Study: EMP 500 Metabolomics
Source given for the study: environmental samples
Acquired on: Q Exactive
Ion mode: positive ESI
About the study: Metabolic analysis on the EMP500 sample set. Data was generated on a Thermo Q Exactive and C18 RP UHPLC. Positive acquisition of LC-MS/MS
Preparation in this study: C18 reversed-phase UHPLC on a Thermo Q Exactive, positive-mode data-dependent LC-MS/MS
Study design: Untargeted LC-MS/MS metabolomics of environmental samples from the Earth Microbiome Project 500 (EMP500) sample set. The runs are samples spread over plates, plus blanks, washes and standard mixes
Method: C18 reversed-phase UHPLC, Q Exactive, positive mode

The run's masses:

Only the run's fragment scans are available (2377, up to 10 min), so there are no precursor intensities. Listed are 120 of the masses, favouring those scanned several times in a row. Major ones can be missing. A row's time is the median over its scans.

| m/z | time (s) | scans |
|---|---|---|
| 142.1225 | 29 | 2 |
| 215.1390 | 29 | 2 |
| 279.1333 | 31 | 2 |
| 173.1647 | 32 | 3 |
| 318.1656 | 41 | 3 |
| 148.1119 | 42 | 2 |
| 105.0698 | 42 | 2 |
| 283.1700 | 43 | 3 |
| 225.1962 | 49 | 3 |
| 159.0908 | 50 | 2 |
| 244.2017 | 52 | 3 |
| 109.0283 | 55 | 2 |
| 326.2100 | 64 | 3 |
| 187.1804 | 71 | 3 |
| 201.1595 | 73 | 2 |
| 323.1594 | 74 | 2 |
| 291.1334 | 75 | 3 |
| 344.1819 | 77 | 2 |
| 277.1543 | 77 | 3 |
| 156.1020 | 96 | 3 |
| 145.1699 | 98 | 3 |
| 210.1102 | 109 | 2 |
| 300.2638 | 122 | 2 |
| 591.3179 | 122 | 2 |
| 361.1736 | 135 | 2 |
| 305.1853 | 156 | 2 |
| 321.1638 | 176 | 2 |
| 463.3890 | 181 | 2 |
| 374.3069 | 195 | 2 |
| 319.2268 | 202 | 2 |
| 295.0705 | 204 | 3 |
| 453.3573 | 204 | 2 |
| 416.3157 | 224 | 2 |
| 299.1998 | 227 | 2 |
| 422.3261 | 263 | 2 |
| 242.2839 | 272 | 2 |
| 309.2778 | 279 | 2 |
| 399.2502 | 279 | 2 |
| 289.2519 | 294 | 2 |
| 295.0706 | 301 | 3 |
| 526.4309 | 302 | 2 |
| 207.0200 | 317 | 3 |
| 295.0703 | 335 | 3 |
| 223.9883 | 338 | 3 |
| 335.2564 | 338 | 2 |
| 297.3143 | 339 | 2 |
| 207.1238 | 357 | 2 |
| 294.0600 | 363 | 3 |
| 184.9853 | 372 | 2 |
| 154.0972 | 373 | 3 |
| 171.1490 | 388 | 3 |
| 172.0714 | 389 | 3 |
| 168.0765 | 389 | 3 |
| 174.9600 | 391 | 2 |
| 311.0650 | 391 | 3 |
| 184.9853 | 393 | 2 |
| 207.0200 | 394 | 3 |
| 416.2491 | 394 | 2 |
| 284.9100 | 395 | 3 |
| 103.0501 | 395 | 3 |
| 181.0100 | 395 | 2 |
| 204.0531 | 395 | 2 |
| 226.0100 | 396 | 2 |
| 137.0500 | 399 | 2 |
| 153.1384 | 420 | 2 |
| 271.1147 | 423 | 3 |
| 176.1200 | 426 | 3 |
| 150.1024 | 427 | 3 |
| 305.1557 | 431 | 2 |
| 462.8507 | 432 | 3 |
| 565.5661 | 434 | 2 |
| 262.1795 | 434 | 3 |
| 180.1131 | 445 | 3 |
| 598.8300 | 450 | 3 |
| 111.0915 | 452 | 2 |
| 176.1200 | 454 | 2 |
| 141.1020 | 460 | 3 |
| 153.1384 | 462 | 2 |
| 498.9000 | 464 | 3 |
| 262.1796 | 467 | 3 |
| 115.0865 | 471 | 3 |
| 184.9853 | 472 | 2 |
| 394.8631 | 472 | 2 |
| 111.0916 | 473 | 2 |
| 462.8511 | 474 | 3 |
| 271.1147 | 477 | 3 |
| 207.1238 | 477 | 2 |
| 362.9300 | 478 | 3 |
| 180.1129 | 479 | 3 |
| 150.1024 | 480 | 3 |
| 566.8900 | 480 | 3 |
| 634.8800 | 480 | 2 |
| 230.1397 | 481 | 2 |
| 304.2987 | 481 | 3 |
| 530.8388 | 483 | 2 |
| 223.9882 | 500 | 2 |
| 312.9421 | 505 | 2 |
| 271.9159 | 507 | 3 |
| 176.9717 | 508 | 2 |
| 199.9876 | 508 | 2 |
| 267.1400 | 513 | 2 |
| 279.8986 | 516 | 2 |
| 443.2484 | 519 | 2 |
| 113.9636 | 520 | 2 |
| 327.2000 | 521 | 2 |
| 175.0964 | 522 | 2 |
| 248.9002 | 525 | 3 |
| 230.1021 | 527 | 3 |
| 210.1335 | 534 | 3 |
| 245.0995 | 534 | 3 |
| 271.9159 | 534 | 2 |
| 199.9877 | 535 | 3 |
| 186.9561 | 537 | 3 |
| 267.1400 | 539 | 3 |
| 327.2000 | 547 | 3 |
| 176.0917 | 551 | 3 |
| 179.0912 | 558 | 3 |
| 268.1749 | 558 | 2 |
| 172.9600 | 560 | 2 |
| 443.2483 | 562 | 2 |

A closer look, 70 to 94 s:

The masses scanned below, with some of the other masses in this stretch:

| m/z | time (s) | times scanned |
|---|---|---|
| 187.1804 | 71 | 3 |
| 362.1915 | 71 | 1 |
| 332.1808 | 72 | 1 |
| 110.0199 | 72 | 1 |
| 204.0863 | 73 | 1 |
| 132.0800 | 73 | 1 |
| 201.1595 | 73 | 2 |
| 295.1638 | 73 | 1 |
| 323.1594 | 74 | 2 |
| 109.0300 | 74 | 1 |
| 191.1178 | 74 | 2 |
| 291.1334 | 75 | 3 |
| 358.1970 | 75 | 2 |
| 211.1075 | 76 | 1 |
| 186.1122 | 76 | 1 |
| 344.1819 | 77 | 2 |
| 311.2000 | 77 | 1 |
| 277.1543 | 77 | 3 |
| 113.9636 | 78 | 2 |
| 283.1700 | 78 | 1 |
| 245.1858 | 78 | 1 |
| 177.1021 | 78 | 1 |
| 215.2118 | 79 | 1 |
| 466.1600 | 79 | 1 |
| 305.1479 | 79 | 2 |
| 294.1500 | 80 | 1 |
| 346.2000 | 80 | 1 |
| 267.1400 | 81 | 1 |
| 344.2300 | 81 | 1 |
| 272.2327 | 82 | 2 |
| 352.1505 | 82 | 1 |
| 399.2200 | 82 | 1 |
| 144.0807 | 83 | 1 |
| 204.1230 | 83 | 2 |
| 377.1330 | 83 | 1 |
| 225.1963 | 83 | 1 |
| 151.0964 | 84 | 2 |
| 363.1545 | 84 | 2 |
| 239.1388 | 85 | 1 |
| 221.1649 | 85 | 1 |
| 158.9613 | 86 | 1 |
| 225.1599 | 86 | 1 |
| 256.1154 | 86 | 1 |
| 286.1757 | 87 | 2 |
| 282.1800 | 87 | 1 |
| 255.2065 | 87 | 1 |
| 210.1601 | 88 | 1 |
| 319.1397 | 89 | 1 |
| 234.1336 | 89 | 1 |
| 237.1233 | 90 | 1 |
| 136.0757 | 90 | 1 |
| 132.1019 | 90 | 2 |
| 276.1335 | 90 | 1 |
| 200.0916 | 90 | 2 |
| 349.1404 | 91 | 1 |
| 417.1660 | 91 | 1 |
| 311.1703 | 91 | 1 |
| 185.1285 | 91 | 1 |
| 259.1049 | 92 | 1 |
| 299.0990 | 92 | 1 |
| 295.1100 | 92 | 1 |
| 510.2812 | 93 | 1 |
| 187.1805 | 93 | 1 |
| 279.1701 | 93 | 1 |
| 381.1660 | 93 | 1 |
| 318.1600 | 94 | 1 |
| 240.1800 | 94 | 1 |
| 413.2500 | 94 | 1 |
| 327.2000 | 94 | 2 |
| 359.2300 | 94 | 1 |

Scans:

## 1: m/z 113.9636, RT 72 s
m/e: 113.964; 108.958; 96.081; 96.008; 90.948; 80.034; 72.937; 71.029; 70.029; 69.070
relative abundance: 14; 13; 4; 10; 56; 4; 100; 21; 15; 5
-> Reads as iron adduct ion (FeC2H4NO+). Confidence 0.97.

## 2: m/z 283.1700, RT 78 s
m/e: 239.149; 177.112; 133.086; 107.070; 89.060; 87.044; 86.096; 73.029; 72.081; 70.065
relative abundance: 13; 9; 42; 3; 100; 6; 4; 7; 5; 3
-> Small ions: 133.086 C6H13O3+, 89.060 C4H9O2+, 87.044 C4H7O2+, 73.029 C3H5O2+, 72.081 C4H10N+.

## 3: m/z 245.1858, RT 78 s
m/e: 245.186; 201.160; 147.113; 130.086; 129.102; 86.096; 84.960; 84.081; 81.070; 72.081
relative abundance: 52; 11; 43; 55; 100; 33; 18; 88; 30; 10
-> [M+H]+ of C12H24N2O3; best candidate, uncertain: 6-amino-2-(hexanoylamino)hexanoic acid, CCCCCC(=O)NC(CCCCN)C(=O)O. Confidence 0.61. Class: Carboxylic acids and derivatives.
Chance of each structure for C12H24N2O3 [M+H]+:
- 6-amino-2-(hexanoylamino)hexanoic acid, CCCCCC(=O)NC(CCCCN)C(=O)O: 0.61
- 2-amino-6-(hexanoylamino)hexanoic acid, CCCCCC(=O)NCCCCC(N)C(=O)O: 0.05
- other: 0.34
Peaks:
- 72.081: C4H10N+ (loss of C8H15NO3)
- 81.070: C6H9+ (loss of C6H16N2O3)
- 84.081: C5H10N+ (loss of C7H15NO3)
- 86.096: C5H12N+ (loss of C7H13NO3)
- 129.102: C6H13N2O+ (loss of C6H12O2)
- 130.086: C6H12NO2+ (loss of C6H13NO)
- 147.113: C6H15N2O2+ (loss of C6H10O)
- 201.160: C10H21N2O2+ (loss of C2H4O)
- 245.186: precursor

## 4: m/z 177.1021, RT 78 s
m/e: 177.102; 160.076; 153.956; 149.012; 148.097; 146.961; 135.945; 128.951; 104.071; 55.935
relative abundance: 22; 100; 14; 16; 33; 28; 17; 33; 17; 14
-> C10H13N2O+; most likely C10H12N2O as [M+H]+. No structure assigned. Some main peaks are unassigned, so the spectrum may be mixed.

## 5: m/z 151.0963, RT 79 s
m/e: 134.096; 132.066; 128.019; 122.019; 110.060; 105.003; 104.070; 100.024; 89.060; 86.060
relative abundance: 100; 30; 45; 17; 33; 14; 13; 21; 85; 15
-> C6H15O4+; most likely C6H14O4 as [M+H]+. No structure assigned. Some main peaks are unassigned, so the spectrum may be mixed.

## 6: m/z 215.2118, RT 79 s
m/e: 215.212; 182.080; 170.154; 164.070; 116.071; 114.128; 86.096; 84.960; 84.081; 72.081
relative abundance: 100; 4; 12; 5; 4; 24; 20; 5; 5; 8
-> C12H27N2O+; most likely C12H26N2O as [M+H]+. No structure assigned. Confidence 0.94.
Peaks:
- 72.081: C4H10N+ (loss of C8H17NO)
- 84.081: C5H10N+ (loss of C7H17NO)
- 86.096: C5H12N+ (loss of C7H15NO)
- 114.128: C7H16N+ (loss of C5H11NO)
- 170.154: C10H20NO+ (loss of C2H7N)
- 215.212: precursor

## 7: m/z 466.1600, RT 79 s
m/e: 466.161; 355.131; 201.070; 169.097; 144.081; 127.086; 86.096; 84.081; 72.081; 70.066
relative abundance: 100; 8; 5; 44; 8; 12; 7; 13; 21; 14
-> Tentative formulas, best first: C24H24N3O7+, score 0.53. The first would be C24H23N3O7 as [M+H]+. If C24H24N3O7+: assigned product ions: 201.070 C16H9+, 169.097 C8H13N2O2+, 144.081 C10H10N+, 127.086 C6H11N2O+, 86.096 C5H12N+, 84.081 C5H10N+, 72.081 C4H10N+, 70.066 C4H8N+.

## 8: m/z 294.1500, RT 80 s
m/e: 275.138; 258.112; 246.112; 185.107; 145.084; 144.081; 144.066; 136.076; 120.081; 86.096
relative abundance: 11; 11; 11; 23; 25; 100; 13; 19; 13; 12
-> Small ions: 144.081 C10H10N+, 144.066 C6H10NO3+, 136.076 C8H10NO+, 120.081 C8H10N+, 86.096 C5H12N+. Tentative formulas, best first: C19H20NO2+, score 0.43.

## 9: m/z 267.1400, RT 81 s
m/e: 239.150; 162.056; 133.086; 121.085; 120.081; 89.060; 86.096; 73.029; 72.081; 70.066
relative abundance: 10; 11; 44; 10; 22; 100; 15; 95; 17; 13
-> Small ions: 89.060 C4H9O2+, 73.029 C3H5O2+.

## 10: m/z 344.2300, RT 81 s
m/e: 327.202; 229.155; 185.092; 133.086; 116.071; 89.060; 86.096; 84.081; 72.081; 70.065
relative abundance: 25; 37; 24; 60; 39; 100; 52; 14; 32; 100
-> Ion formula probably C14H34NO8+. Confidence 0.82.
Peaks:
- 89.060: C4H9O2+
- 133.086: C6H13O3+
- 327.202: C14H31O8+ (loss of NH3)

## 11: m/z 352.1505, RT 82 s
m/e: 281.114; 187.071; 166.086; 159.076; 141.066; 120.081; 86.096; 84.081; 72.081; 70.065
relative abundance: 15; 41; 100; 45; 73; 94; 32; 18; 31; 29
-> [M+H]+ of C16H21N3O6; a weak lead is Ala-Asp-Phe, CC(N)C(=O)NC(CC(=O)O)C(=O)NC(Cc1ccccc1)C(=O)O or something close to it. Confidence 0.66.
Peaks:
- 70.065: C4H8N+
- 72.081: C4H10N+
- 84.081: C5H10N+
- 86.096: C5H12N+
- 120.081: C8H10N+
- 141.066: C6H9N2O2+
- 159.076: C6H11N2O3+ (loss of C10H11NO3)
- 166.086: C9H12NO2+ (loss of C7H10N2O4)
- 187.071: C7H11N2O4+ (loss of C9H11NO2)
- 281.114: C13H17N2O5+ (loss of C3H5NO)

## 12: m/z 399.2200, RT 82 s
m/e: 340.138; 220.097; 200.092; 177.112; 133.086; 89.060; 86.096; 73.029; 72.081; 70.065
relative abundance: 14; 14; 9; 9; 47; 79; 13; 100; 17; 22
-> Small ions: 133.086 C6H13O3+, 89.060 C4H9O2+, 86.096 C5H12N+, 73.029 C3H5O2+, 72.081 C4H10N+, 70.065 C4H8N+.

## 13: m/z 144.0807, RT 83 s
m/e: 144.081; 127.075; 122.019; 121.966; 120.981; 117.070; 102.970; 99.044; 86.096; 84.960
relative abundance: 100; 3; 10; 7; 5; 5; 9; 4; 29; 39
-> Ion formula probably C10H10N+. This spectrum alone may not be enough to confirm it.

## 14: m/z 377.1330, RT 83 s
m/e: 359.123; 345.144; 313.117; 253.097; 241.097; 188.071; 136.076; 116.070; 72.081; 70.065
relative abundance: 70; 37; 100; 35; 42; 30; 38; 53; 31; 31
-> Ion formula probably C18H21N2O7+. Confidence 0.87.
Peaks:
- 70.065: C4H8N+
- 72.081: C4H10N+
- 116.070: C5H10NO2+
- 136.076: C8H10NO+
- 188.071: C11H10NO2+ (loss of C7H11NO5)
- 241.097: C14H13N2O2+ (loss of C4H8O5)
- 253.097: C15H13N2O2+ (loss of C3H8O5)
- 313.117: C17H17N2O4+ (loss of CH2O2 + H2O)
- 359.123: C18H19N2O6+ (loss of H2O)

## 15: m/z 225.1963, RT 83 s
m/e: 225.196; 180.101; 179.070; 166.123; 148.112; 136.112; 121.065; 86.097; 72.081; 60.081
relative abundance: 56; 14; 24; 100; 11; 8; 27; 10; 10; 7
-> Mass differences fit C3H9N to 166.123. Tentative formulas, best first: C13H25N2O+, score 0.62. The first would be C13H24N2O as [M+H]+. If C13H25N2O+: fragment formulas: 166.123 C10H16NO+, 148.112 C10H14N+, 136.112 C9H14N+, 121.065 C8H9O+, 86.097 C5H12N+, 72.081 C4H10N+, 60.081 C3H10N+.

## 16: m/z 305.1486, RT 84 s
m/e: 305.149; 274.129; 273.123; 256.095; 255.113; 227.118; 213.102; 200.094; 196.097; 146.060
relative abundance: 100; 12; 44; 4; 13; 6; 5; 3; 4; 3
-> C16H21N2O4+; most likely C16H20N2O4 as [M+H]+. No structure assigned. Confidence 0.73.
Peaks:
- 146.060: C9H8NO+ (loss of C7H13NO3)
- 196.097: C10H14NO3+ (loss of C6H7NO)
- 213.102: C13H13N2O+ (loss of C3H8O3)
- 227.118: C14H15N2O+ (loss of C2H6O3)
- 255.113: C15H15N2O2+
- 273.123: C15H17N2O3+ (loss of CH4O)
- 305.149: precursor

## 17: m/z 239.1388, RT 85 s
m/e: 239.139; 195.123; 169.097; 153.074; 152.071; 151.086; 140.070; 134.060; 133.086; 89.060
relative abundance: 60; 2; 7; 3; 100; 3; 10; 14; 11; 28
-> C12H19N2O3+; most likely C12H18N2O3 as [M+H]+. No structure assigned. Confidence 0.97. Class: Pyridines and derivatives.
Chance of each structure for C12H18N2O3 [M+H]+:
- CCCC(=O)NCc1c(CO)cnc(C)c1O (in silico): 0.07
- Cc1ncc(CO)c(CNC(=O)C(C)C)c1O: 0.05
- other: 0.88
Peaks:
- 134.060: C8H8NO+ (loss of C4H11NO2)
- 140.070: C7H10NO2+ (loss of C5H9NO)
- 152.071: C8H10NO2+ (loss of C4H9NO)
- 169.097: C8H13N2O2+ (loss of C4H6O)
- 239.139: precursor

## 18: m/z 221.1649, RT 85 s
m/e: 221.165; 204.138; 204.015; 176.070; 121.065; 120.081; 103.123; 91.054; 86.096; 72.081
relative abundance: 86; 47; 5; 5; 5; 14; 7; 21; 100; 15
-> C13H21N2O+; most likely C13H20N2O as [M+H]+. No structure assigned. Confidence 0.98. Class: Benzene and substituted derivatives.
Chance of each structure for C13H20N2O [M+H]+:
- N-(5-aminopentyl)-2-phenylacetamide, NCCCCCNC(=O)Cc1ccccc1 (in silico): 0.23
- other: 0.77
Peaks:
- 72.081: C4H10N+ (loss of C9H11NO)
- 86.096: C5H12N+ (loss of C8H9NO)
- 91.054: C7H7+ (loss of C6H14N2O)
- 103.123: C5H15N2+ (loss of C8H6O)
- 120.081: C8H10N+ (loss of C5H11NO)
- 121.065: C8H9O+ (loss of C5H12N2)
- 204.138: C13H18NO+ (loss of NH3)
- 221.165: precursor

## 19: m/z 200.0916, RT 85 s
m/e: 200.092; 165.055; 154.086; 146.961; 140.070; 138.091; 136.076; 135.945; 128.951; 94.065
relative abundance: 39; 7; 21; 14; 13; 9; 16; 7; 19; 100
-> C9H14NO4+; most likely C9H13NO4 as [M+H]+. No structure assigned. Confidence 0.89.
Peaks:
- 94.065: C6H8N+ (loss of C3H6O4)
- 136.076: C8H10NO+ (loss of CH2O2 + H2O)
- 138.091: C8H12NO+ (loss of CH2O3)
- 140.070: C7H10NO2+ (loss of C2H4O2)
- 154.086: C8H12NO2+ (loss of CH2O2)
- 165.055: C9H9O3+ (loss of H2O + NH3)
- 200.092: precursor

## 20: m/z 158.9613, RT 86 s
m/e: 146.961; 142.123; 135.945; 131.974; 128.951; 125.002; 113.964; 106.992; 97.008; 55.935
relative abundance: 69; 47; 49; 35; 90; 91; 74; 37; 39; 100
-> Reads as salt cluster ion. Confidence 0.80.

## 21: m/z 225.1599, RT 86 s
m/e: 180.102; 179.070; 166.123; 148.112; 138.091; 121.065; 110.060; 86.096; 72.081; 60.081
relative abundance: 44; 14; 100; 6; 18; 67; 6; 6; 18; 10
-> C12H21N2O2+; most likely C12H17NO2 as [M+NH4]+. No structure assigned. Confidence 0.94.
Peaks:
- 60.081: C3H10N+ (loss of C9H11NO2)
- 72.081: C4H10N+ (loss of C8H11NO2)
- 86.096: C5H12N+ (loss of C7H9NO2)
- 110.060: C6H8NO+ (loss of C6H13NO)
- 121.065: C8H9O+ (loss of C4H12N2O)
- 138.091: C8H12NO+ (loss of C4H9NO)
- 148.112: C10H14N+ (loss of C2H7NO2)
- 166.123: C10H16NO+ (loss of C2H5NO)
- 180.102: C10H14NO2+ (loss of C2H7N)

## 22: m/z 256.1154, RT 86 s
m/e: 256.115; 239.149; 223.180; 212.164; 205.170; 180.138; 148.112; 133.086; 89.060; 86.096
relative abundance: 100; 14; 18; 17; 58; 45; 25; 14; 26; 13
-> Ion formula probably C10H19NNaO5+. A better scan would help confirm this. Some main peaks are unassigned, so the spectrum may be mixed.

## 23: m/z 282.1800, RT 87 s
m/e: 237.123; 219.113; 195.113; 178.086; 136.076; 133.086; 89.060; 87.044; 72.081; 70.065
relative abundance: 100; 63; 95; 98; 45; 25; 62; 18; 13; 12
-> C14H24N3O3+; most likely C14H20N2O3 as [M+NH4]+. No structure assigned. Confidence 0.93.
Peaks:
- 70.065: C4H8N+
- 72.081: C4H10N+
- 87.044: C4H7O2+ (loss of C10H17N3O)
- 136.076: C8H10NO+ (loss of C6H14N2O2)
- 178.086: C10H12NO2+ (loss of C4H12N2O)
- 195.113: C10H15N2O2+ (loss of C4H9NO)
- 219.113: C12H15N2O2+
- 237.123: C12H17N2O3+ (loss of C2H7N)

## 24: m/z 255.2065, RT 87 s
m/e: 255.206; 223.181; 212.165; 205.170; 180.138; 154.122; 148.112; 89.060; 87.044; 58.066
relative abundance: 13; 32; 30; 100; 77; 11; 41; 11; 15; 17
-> Mass differences fit CH4O to 223.181. Small ions: 89.060 C4H9O2+, 87.044 C4H7O2+, 58.066 C3H8N+. Tentative formulas, best first: C14H27N2O2+, score 0.35.

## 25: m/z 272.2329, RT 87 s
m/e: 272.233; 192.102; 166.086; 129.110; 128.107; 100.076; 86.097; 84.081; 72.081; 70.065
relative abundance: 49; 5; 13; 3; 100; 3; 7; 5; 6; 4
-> Ion formula C14H30N3O2+; adduct and structure open. A better scan would help confirm this. Confidence 0.91.
Peaks:
- 70.065: C4H8N+
- 72.081: C4H10N+
- 84.081: C5H10N+ (loss of C9H20N2O2)
- 86.097: C5H12N+ (loss of C9H18N2O2)
- 128.107: C7H14NO+ (loss of C7H16N2O)
- 272.233: precursor

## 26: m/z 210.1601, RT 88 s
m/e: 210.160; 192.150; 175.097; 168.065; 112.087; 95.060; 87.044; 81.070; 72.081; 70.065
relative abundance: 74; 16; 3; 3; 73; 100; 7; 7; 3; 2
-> C11H20N3O+; most likely C11H19N3O as [M+H]+. No structure assigned. Confidence 0.98. Class: Fatty Acyls.
Peaks:
- 81.070: C6H9+ (loss of C5H11N3O)
- 95.060: C5H7N2+ (loss of C6H13NO)
- 112.087: C5H10N3+ (loss of C6H10O)
- 192.150: C11H18N3+ (loss of H2O)
- 210.160: precursor

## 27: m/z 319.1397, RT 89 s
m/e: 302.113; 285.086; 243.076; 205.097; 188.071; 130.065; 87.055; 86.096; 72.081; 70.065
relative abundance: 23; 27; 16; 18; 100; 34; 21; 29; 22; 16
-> [M+H]+ of C15H18N4O4; probably Asn-Trp, NC(=O)CC(N)C(=O)NC(Cc1c[nH]c2ccccc12)C(=O)O or a near isomer. Confidence 0.73. Class: Carboxylic acids and derivatives.
Peaks:
- 70.065: C4H8N+
- 72.081: C4H10N+
- 86.096: C5H12N+
- 87.055: C3H7N2O+
- 130.065: C9H8N+ (loss of C6H11N3O4)
- 188.071: C11H10NO2+ (loss of C4H9N3O2)
- 205.097: C11H13N2O2+ (loss of C4H6N2O2)
- 243.076: C13H11N2O3+ (loss of C2H8N2O)
- 302.113: C15H16N3O4+ (loss of NH3)

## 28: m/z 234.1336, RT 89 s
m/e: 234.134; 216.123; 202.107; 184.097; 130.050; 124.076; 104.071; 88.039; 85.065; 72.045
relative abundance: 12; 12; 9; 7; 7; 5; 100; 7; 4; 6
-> [M+H]+ of C10H19NO5; best candidate, uncertain: Methyl pantothenate, COC(=O)CCNC(=O)C(O)C(C)(C)CO. Confidence 0.65. Class: Carboxylic acids and derivatives.
Chance of each structure for C10H19NO5 [M+H]+:
- Methyl pantothenate, COC(=O)CCNC(=O)C(O)C(C)(C)CO: 0.65
- other: 0.35
Peaks:
- 72.045: C3H6NO+ (loss of C7H14O4)
- 85.065: C5H9O+ (loss of C5H11NO4)
- 88.039: C3H6NO2+ (loss of C7H14O3)
- 104.071: C4H10NO2+ (loss of C6H10O3)
- 124.076: C7H10NO+
- 130.050: C5H8NO3+ (loss of C5H12O2)
- 184.097: C9H14NO3+
- 202.107: C9H16NO4+ (loss of CH4O)
- 216.123: C10H18NO4+ (loss of H2O)
- 234.134: precursor

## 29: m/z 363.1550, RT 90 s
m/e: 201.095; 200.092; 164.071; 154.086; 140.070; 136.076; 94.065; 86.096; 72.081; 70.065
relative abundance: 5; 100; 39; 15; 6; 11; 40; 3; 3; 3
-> Ion formula probably C18H23N2O6+. Another ion of the same compound would help confirm this. Confidence 0.69.
Peaks:
- 94.065: C6H8N+
- 136.076: C8H10NO+
- 140.070: C7H10NO2+
- 154.086: C8H12NO2+
- 164.071: C9H10NO2+ (loss of C9H13NO4)
- 200.092: C9H14NO4+ (loss of C9H9NO2)

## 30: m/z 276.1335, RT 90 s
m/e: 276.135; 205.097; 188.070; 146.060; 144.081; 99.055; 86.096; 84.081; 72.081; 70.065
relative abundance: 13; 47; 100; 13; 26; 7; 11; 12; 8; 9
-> [M+H]+ of C14H17N3O3; a weak lead is Alanyl-tryptophan, CC(N)C(=O)NC(Cc1c[nH]c2ccccc12)C(=O)O or something close to it. Confidence 0.66. Class: Carboxylic acids and derivatives.
Peaks:
- 70.065: C4H8N+
- 72.081: C4H10N+
- 84.081: C5H10N+ (loss of C9H8N2O3)
- 86.096: C5H12N+ (loss of C9H6N2O3)
- 99.055: C4H7N2O+ (loss of C10H11NO2)
- 144.081: C10H10N+ (loss of C4H8N2O3)
- 146.060: C9H8NO+ (loss of C5H10N2O2)
- 188.070: C11H10NO2+ (loss of C3H8N2O)
- 205.097: C11H13N2O2+ (loss of C3H5NO)
- 276.135: precursor

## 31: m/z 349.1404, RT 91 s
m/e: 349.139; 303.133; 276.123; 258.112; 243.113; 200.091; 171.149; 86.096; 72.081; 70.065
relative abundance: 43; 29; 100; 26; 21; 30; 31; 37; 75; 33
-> Tentative formulas, best first: C17H21N2O6+, score 0.57. The first would be C17H20N2O6 as [M+H]+. If C17H21N2O6+: assigned product ions: 303.133 C16H19N2O4+, 276.123 C15H18NO4+, 258.112 C15H16NO3+, 243.113 C14H15N2O2+, 200.091 C9H14NO4+, 86.096 C5H12N+, 72.081 C4H10N+, 70.065 C4H8N+.

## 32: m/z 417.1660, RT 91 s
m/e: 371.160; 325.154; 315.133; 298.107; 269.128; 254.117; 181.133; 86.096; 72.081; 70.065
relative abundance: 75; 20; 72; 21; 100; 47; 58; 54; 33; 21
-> Ion formula probably C21H25N2O7+. Confidence 0.64.
Peaks:
- 70.065: C4H8N+
- 72.081: C4H10N+
- 86.096: C5H12N+
- 181.133: C10H17N2O+
- 254.117: C16H16NO2+ (loss of C5H9NO5)
- 269.128: C16H17N2O2+ (loss of C5H8O5)
- 298.107: C17H16NO4+ (loss of C4H9NO3)
- 315.133: C17H19N2O4+ (loss of C4H6O3)
- 325.154: C19H21N2O3+ (loss of C2H4O4)
- 371.160: C20H23N2O5+ (loss of CH2O2)

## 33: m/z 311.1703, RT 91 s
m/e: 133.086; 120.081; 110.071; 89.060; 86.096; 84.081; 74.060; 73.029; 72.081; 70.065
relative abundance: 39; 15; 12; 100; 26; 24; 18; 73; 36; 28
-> Tentative formulas, best first: C14H23N4O4+, score 0.67. The first would be C14H22N4O4 as [M+H]+. If C14H23N4O4+: assigned ions: 120.081 C8H10N+, 110.071 C5H8N3+, 86.096 C5H12N+, 84.081 C5H10N+, 74.060 C3H8NO+, 73.029 C3H5O2+, 72.081 C4H10N+, 70.065 C4H8N+.

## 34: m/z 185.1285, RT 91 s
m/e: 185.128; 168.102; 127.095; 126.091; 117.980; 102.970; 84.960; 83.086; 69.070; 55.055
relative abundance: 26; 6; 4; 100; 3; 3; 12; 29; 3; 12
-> C9H17N2O2+; most likely C9H16N2O2 as [M+H]+. No structure assigned. Confidence 0.76.
Peaks:
- 55.055: C4H7+ (loss of C5H10N2O2)
- 83.086: C6H11+ (loss of C3H6N2O2)
- 126.091: C7H12NO+ (loss of C2H5NO)
- 168.102: C9H14NO2+ (loss of NH3)
- 185.128: precursor

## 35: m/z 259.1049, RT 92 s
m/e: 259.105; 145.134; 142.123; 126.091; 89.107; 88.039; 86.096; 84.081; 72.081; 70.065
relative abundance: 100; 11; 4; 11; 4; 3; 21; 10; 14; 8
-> Ion formula C12H16N2NaO3+; adduct and structure open. Another ion of the same compound would help confirm this. Confidence 0.95.
Peaks:
- 70.065: C4H8N+ (loss of C8H8NNaO3)
- 72.081: C4H10N+ (loss of C8H6NNaO3)
- 84.081: C5H10N+ (loss of C7H6NNaO3)
- 86.096: C5H12N+ (loss of C7H4NNaO3)
- 88.039: C3H6NO2+ (loss of C9H10NNaO)
- 89.107: C4H13N2+ (loss of C8H3NaO3)
- 126.091: C7H12NO+ (loss of C5H4NNaO2)
- 259.105: precursor

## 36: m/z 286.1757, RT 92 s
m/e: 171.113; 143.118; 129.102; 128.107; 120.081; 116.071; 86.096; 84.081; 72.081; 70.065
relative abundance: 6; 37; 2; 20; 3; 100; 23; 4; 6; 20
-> [M+H]+ of C13H23N3O4; a weak lead is Ala-Val-Pro, CC(N)C(=O)NC(C(=O)N1CCCC1C(=O)O)C(C)C or something close to it. Confidence 0.52. Class: Carboxylic acids and derivatives.
Chance of each structure for C13H23N3O4 [M+H]+:
- Ala-Val-Pro, CC(N)C(=O)NC(C(=O)N1CCCC1C(=O)O)C(C)C: 0.50
- Val-Ala-Pro, CC(NC(=O)C(N)C(C)C)C(=O)N1CCCC1C(=O)O: 0.04
- CC(C)CC(N)C(=O)NCC(=O)N1CCCC1C(=O)O: 0.04
- other: 0.42
Peaks:
- 70.065: C4H8N+
- 72.081: C4H10N+
- 86.096: C5H12N+
- 116.071: C5H10NO2+ (loss of C8H14N2O2)
- 128.107: C7H14NO+ (loss of C6H10N2O3)
- 143.118: C7H15N2O+ (loss of C6H9NO3)
- 171.113: C8H15N2O2+ (loss of C5H9NO2)

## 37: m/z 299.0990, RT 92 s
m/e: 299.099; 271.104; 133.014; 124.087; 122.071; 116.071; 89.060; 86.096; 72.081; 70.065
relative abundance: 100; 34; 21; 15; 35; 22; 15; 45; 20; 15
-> Mass differences fit CO to 271.104. Small ions: 124.087 C6H10N3+, 122.071 C6H8N3+, 116.071 C5H10NO2+, 89.060 C4H9O2+, 86.096 C5H12N+, 72.081 C4H10N+, 70.065 C4H8N+. Tentative formulas, best first: C11H15N4O6+, score 0.16.

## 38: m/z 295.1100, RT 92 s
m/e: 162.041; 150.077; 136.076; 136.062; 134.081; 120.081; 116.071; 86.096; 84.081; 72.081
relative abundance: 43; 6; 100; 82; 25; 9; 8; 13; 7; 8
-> Small ions: 162.041 C6H4N5O+, 136.076 C8H10NO+, 134.081 C5H12NO3+, 120.081 C8H10N+, 116.071 C5H10NO2+, 86.096 C5H12N+, 84.081 C5H10N+, 72.081 C4H10N+.

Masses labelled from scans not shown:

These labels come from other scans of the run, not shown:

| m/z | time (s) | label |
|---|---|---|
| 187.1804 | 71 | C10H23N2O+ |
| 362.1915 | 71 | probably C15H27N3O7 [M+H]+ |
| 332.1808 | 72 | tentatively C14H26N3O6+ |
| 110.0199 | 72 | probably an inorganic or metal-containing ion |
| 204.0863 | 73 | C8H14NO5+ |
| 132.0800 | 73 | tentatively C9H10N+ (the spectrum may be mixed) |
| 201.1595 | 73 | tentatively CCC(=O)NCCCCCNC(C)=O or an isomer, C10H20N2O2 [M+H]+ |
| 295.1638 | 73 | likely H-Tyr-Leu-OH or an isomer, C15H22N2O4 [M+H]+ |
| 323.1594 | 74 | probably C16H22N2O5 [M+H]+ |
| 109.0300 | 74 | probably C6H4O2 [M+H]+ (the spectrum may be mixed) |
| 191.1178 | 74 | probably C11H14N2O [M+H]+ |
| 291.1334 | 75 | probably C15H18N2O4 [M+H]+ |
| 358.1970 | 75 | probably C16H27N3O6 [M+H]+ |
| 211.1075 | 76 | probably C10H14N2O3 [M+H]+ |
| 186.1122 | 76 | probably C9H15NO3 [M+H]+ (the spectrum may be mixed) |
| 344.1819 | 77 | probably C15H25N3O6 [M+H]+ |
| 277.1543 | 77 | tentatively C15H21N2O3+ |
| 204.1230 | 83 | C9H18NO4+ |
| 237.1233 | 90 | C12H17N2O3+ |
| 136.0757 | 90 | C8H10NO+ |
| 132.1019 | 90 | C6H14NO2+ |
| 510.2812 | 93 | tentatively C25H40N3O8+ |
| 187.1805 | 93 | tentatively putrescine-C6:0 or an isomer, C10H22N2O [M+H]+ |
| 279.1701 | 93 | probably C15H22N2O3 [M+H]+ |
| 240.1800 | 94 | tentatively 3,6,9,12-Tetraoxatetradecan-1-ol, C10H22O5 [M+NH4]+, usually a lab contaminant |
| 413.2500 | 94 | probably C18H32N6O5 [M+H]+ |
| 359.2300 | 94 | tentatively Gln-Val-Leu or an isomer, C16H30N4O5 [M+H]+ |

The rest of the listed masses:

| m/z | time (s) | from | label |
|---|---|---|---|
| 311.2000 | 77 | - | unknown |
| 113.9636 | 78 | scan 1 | probably an iron adduct ion |
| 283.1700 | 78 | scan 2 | unknown |
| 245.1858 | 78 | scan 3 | tentatively 6-amino-2-(hexanoylamino)hexanoic acid, C12H24N2O3 [M+H]+ |
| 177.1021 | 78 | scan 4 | probably C10H12N2O [M+H]+ (the spectrum may be mixed) |
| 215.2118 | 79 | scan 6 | probably C12H26N2O [M+H]+ |
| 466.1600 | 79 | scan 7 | unknown |
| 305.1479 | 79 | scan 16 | probably C16H20N2O4 [M+H]+ |
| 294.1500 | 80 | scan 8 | unknown |
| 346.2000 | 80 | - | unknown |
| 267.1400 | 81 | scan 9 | unknown |
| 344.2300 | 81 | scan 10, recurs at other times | tentatively C14H34NO8+ (perhaps background, or a peak's tail) |
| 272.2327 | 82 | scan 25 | probably C14H30N3O2+ |
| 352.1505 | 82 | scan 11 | tentatively Ala-Asp-Phe or an isomer, C16H21N3O6 [M+H]+ |
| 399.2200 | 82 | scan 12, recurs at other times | unknown (perhaps background, or a peak's tail) |
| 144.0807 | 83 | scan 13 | tentatively C10H10N+ |
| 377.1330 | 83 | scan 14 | tentatively C18H21N2O7+ |
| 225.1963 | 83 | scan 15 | unknown |
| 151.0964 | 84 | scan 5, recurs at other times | probably C6H14O4 [M+H]+ (the spectrum may be mixed) (perhaps background, or a peak's tail) |
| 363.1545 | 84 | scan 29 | tentatively C18H23N2O6+ |
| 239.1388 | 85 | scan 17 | probably C12H18N2O3 [M+H]+ |
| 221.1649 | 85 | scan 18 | probably C13H20N2O [M+H]+ |
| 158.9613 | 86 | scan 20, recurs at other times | probably a salt cluster ion (perhaps background, or a peak's tail) |
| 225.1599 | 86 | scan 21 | probably C12H17NO2 [M+NH4]+ |
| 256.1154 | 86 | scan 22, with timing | probably [M+Na]+ of the molecule that gives 234.1336 (tentatively Methyl pantothenate) |
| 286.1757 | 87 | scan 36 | tentatively Ala-Val-Pro or an isomer, C13H23N3O4 [M+H]+ |
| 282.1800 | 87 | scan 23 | probably C14H20N2O3 [M+NH4]+ |
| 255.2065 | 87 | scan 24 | unknown |
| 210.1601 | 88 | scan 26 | probably C11H19N3O [M+H]+ |
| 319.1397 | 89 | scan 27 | likely Asn-Trp or an isomer, C15H18N4O4 [M+H]+ |
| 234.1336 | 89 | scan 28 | tentatively Methyl pantothenate, C10H19NO5 [M+H]+ |
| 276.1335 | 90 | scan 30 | tentatively Alanyl-tryptophan or an isomer, C14H17N3O3 [M+H]+ |
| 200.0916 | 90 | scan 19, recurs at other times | probably C9H13NO4 [M+H]+ (perhaps background, or a peak's tail) |
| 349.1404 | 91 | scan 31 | unknown |
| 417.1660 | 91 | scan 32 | tentatively C21H25N2O7+ |
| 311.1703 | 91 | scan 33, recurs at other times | unknown (perhaps background, or a peak's tail) |
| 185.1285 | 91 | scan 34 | probably C9H16N2O2 [M+H]+ |
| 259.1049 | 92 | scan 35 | probably C12H16N2NaO3+ |
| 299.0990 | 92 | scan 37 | unknown |
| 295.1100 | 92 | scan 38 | unknown |
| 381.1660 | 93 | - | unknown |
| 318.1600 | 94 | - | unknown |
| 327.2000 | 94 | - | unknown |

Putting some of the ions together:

- At 89 s, 2 masses probably come from one molecule, tentatively Methyl pantothenate (C10H19NO5): 234.1336 [M+H]+ and 256.1154 [M+Na]+.